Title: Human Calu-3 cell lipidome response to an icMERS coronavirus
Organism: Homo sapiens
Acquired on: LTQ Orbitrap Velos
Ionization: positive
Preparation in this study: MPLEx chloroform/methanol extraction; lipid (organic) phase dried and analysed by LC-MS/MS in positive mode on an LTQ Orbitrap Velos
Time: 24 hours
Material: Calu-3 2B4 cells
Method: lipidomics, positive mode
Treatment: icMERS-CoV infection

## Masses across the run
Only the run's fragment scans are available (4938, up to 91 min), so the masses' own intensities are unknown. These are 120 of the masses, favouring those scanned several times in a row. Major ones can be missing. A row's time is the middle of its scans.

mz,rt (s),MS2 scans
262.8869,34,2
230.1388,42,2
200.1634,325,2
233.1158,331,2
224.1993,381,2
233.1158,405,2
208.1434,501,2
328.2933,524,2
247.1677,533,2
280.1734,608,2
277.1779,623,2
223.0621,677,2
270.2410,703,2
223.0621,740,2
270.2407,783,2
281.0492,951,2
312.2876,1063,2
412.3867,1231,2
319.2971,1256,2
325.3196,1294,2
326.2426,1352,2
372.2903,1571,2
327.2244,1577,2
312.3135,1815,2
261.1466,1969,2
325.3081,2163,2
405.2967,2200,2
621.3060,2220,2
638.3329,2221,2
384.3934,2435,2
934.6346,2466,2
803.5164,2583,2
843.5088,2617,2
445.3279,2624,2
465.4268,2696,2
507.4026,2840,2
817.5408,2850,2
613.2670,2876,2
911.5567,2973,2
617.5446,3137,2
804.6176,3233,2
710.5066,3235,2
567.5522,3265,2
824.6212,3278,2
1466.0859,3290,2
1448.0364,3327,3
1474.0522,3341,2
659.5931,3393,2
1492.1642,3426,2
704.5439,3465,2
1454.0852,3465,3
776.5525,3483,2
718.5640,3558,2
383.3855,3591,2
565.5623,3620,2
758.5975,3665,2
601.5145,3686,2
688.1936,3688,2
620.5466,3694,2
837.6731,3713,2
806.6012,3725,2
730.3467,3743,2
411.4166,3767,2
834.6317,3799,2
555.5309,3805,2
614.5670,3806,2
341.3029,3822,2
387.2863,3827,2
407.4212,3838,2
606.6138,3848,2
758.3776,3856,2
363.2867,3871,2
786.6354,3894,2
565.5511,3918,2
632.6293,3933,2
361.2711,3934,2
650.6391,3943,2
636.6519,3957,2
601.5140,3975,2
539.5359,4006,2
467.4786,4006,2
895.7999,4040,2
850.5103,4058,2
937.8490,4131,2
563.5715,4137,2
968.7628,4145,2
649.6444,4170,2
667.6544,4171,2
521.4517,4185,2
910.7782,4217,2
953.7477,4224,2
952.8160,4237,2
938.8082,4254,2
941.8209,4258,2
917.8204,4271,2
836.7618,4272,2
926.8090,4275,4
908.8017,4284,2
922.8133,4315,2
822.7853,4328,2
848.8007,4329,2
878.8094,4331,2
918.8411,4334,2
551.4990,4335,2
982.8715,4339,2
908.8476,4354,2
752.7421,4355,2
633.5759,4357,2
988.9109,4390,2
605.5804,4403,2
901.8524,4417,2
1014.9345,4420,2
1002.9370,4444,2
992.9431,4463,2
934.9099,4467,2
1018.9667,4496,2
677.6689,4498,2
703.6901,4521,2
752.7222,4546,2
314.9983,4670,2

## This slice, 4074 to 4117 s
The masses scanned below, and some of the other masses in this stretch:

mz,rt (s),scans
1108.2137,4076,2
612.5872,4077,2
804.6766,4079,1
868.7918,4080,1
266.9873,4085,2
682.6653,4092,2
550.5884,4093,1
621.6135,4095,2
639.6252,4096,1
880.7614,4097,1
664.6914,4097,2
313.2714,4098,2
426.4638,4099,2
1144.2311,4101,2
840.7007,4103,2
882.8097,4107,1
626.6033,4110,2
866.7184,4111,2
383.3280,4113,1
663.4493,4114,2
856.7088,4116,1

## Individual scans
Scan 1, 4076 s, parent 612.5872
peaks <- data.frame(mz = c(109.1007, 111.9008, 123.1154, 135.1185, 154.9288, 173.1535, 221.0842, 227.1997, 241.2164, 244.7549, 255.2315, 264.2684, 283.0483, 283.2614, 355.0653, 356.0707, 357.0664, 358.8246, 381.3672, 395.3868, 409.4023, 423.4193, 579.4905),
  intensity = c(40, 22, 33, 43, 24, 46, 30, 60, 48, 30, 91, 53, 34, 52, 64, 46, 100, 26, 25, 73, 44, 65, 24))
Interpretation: Best ion formula, uncertain: C38H78NO4+. A better scan would help confirm this. Confidence 0.75.
Peak formulas, by exact mass: 109.1007 C8H13+; 173.1535 C10H21O2+; 227.1997 C14H27O2+; 241.2164 C15H29O2+; 255.2315 C16H31O2+; 264.2684 C18H34N+; 283.2614 C18H35O2+; 395.3868 C26H51O2+; 409.4023 C27H53O2+; 423.4193 C28H55O2+

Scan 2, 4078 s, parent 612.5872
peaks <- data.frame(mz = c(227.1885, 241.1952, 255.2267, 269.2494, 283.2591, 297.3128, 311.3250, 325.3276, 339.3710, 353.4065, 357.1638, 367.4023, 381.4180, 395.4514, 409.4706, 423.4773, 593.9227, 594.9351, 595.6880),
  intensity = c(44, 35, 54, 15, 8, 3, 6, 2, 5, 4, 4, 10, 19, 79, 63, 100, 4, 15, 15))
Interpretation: Best ion formula, uncertain: C38H78NO4+.

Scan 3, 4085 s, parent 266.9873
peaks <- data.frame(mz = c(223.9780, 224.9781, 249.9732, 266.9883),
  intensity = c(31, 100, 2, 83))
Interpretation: Likely inorganic or metal-containing ion. Confidence 0.80.

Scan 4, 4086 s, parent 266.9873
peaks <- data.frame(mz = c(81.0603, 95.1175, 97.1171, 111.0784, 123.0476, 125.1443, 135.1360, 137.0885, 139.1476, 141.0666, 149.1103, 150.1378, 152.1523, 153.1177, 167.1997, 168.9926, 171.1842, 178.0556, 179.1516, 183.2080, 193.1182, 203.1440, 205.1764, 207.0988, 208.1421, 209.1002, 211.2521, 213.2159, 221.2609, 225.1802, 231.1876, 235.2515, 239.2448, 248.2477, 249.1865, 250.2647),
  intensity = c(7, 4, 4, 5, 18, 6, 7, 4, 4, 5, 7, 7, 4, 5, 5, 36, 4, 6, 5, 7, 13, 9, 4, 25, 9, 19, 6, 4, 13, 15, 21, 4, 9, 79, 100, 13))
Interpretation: Likely inorganic or metal-containing ion. A better scan would help confirm this. Confidence 0.78.

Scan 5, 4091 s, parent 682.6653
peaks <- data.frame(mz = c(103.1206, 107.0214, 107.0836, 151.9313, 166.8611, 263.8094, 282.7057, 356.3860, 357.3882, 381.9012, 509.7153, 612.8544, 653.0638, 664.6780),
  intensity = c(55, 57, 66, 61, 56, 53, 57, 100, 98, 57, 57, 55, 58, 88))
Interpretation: Best ion formula, uncertain: C43H88NO4+.

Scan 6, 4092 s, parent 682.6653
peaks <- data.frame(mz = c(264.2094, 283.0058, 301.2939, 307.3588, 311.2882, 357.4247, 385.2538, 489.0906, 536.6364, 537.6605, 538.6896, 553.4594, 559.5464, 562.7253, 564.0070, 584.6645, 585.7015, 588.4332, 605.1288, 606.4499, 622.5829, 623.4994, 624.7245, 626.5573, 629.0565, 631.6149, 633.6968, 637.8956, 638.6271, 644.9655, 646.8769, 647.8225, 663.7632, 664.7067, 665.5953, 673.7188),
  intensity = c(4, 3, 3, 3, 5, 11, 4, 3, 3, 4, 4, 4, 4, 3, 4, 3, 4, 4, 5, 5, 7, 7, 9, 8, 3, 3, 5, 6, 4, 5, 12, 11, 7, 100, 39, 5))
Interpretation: Likely inorganic or metal-containing ion. Confidence 0.65.

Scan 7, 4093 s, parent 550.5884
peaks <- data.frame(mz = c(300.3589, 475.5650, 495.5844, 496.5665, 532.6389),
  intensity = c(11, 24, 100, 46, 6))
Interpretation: Likely inorganic or metal-containing ion. Confidence 0.80.

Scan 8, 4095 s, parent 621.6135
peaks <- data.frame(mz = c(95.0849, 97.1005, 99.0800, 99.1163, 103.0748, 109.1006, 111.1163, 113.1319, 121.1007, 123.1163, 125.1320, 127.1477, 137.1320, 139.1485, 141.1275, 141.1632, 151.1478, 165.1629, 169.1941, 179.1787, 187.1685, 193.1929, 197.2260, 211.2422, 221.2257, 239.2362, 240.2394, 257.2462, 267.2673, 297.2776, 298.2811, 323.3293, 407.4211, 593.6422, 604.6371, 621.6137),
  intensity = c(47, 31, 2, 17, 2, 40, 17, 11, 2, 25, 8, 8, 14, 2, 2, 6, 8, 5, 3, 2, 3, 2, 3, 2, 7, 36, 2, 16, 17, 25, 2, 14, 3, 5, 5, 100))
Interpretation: Candidate ion formulas, none certain: C41H81O3+, score 0.85. Top candidate: [M+H]+ of C41H80O3. Assuming C41H81O3+: fragment formulas: 323.3293 C22H43O+, 297.2776 C19H37O2+, 267.2673 C18H35O+, 257.2462 C16H33O2+, 239.2362 C16H31O+, 221.2257 C16H29+, 211.2422 C15H31+, 197.2260 C14H29+, 187.1685 C11H23O2+, 179.1787 C13H23+, 169.1941 C12H25+, 165.1629 C12H21+, 151.1478 C11H19+, 141.1632 C10H21+, 141.1275 C9H17O+, 139.1485 C10H19+, 137.1320 C10H17+, 127.1477 C9H19+, 125.1320 C9H17+, 123.1163 C9H15+, 113.1319 C8H17+, 111.1163 C8H15+, 109.1006 C8H13+, 103.0748 C5H11O2+, 99.1163 C7H15+, 99.0800 C6H11O+, 97.1005 C7H13+, 95.0849 C7H11+.

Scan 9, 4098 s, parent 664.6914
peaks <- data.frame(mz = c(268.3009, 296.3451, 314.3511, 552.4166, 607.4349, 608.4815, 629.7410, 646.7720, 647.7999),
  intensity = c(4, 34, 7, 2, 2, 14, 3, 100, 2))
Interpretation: Composition C44H90NO2+; not identified further. A better scan would help confirm this. Some main peaks are unassigned, so the spectrum may be mixed.

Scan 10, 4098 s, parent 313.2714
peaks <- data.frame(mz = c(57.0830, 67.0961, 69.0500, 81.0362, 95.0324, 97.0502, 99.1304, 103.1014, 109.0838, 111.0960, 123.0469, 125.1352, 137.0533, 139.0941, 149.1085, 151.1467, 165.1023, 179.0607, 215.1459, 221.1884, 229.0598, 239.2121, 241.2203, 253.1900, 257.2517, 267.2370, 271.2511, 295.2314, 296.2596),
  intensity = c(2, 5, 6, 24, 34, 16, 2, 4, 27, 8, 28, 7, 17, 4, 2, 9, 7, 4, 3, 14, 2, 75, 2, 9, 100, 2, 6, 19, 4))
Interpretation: Composition C19H37O3+; not identified further. A better scan would help confirm this. Some main peaks are unassigned, so the spectrum may be mixed.

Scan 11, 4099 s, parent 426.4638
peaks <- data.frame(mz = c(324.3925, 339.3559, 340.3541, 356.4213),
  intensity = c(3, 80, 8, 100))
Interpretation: Composition C28H60NO+; not identified further. A better scan would help confirm this. Some main peaks are unassigned, so the spectrum may be mixed.

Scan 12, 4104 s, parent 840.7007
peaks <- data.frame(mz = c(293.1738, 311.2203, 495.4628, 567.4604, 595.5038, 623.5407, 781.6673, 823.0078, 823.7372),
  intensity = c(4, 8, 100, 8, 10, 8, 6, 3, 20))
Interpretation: Best ion formula, uncertain: C53H94NO6+. Confidence 0.78.
Peak formulas, by exact mass: 293.1738 C17H25O4+; 311.2203 C18H31O4+; 567.4604 C34H63O6+; 595.5038 C40H67O3+; 781.6673 C51H89O5+

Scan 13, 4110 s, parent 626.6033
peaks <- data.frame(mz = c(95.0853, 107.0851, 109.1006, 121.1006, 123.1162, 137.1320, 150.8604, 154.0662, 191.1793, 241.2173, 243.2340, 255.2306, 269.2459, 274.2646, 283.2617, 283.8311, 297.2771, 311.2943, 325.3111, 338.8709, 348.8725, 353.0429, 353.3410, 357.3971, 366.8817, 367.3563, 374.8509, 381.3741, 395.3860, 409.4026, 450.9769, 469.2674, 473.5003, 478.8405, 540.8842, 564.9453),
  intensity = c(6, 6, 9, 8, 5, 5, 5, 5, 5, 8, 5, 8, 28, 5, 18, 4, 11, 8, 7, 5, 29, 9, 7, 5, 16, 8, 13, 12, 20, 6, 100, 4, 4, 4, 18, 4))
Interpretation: Best ion formula, uncertain: C39H80NO4+.

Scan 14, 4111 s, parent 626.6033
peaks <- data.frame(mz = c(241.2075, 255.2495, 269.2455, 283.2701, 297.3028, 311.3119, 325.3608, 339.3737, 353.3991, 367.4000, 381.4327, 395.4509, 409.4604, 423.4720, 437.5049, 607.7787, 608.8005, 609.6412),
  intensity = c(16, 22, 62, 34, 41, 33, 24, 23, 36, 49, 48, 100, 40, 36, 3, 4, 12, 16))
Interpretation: Best ion formula, uncertain: C39H80NO4+.

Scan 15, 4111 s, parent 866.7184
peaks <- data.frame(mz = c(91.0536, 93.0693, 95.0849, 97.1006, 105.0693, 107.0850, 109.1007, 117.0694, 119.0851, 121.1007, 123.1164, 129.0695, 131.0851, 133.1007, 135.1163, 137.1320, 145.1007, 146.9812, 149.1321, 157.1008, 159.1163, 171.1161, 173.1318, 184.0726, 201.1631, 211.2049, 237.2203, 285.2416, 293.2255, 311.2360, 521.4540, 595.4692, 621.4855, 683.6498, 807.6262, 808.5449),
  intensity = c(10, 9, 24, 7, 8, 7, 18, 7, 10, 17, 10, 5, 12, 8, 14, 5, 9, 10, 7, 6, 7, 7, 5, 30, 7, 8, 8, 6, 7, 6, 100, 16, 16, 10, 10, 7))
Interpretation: triacylglycerol; TG 52:7; C55H92O6; [M+NH4]+. Only the total of carbons and double bonds is known.
Peak formulas, by exact mass: 91.0536 C7H7+; 93.0693 C7H9+; 95.0849 C7H11+; 97.1006 C7H13+; 105.0693 C8H9+; 107.0850 C8H11+; 109.1007 C8H13+; 117.0694 C9H9+; 119.0851 C9H11+; 121.1007 C9H13+; 123.1164 C9H15+; 129.0695 C10H9+; 131.0851 C10H11+; 133.1007 C10H13+; 135.1163 C10H15+; 137.1320 C10H17+; 145.1007 C11H13+; 149.1321 C11H17+; 157.1008 C12H13+; 159.1163 C12H15+; 171.1161 C13H15+; 173.1318 C13H17+; 201.1631 C15H21+; 211.2049 C14H27O+; 237.2203 C16H29O+; 285.2416 C17H33O3+; 293.2255 C22H29+; 311.2360 C22H31O+; 521.4540 C33H61O4+; 595.4692 C39H63O4+; 621.4855 C41H65O4+; 683.6498 C43H87O5+

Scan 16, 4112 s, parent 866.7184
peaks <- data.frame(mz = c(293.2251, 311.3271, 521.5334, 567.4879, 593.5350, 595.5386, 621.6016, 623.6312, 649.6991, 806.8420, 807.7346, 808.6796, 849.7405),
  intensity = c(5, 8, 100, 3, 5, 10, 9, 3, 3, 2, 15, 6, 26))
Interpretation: Best ion formula, uncertain: C55H96NO6+. A better scan would help confirm this.

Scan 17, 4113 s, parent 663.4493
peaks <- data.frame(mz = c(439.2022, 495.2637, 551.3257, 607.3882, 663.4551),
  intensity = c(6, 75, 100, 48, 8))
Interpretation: [M+H]+ of C42H63O4P; probably Tris(2,4-di-tert-butylphenyl)phosphate, CC(C)(C)c1ccc(OP(=O)(Oc2ccc(C(C)(C)C)cc2C(C)(C)C)Oc2ccc(C(C)(C)C)cc2C(C)(C)C)c(C(C)(C)C)c1 or a near isomer. Confidence 0.75. Class: Organic phosphoric acids and derivatives.
Structure candidates for C42H63O4P [M+H]+, most likely first: 0.40 Tris(2,4-di-tert-butylphenyl)phosphate, CC(C)(C)c1ccc(OP(=O)(Oc2ccc(C(C)(C)C)cc2C(C)(C)C)Oc2ccc(C(C)(C)C)cc2C(C)(C)C)c(C(C)(C)C)c1; 0.04 tris(3,5-ditert-butylphenyl) phosphate, CC(C)(C)c1cc(OP(=O)(Oc2cc(C(C)(C)C)cc(C(C)(C)C)c2)Oc2cc(C(C)(C)C)cc(C(C)(C)C)c2)cc(C(C)(C)C)c1; 0.56 something else
Peak formulas, by exact mass: 439.2022 C26H32O4P+; 495.2637 C30H40O4P+; 551.3257 C34H48O4P+; 607.3882 C38H56O4P+; 663.4551 C42H64O4P+ precursor

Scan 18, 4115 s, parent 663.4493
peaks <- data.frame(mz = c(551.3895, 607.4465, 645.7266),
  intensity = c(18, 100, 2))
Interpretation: Composition C42H64O4P+; not identified further. A better scan would help confirm this. Some main peaks are unassigned, so the spectrum may be mixed.

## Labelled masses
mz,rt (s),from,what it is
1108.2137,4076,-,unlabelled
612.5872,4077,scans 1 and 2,tentatively C38H78NO4+
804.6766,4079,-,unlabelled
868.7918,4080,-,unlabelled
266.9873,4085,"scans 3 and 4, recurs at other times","probably an inorganic or metal-containing ion (perhaps background, or a peak's tail)"
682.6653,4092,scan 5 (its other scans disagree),tentatively C43H88NO4+
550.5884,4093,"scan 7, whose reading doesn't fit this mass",unlabelled
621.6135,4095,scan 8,unlabelled
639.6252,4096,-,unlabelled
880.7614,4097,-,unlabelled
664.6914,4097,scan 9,probably C44H90NO2+ (the spectrum may be mixed)
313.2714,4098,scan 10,probably C19H37O3+ (the spectrum may be mixed)
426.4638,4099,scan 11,probably C28H60NO+ (the spectrum may be mixed)
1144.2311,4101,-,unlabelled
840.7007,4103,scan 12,tentatively C53H94NO6+
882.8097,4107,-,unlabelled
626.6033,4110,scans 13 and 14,tentatively C39H80NO4+
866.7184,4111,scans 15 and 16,"TG 52:7, C55H92O6 [M+NH4]+"
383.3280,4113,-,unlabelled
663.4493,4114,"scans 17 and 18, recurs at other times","likely Tris(2,4-di-tert-butylphenyl)phosphate or an isomer, C42H63O4P [M+H]+, usually a lab contaminant (perhaps background, or a peak's tail)"
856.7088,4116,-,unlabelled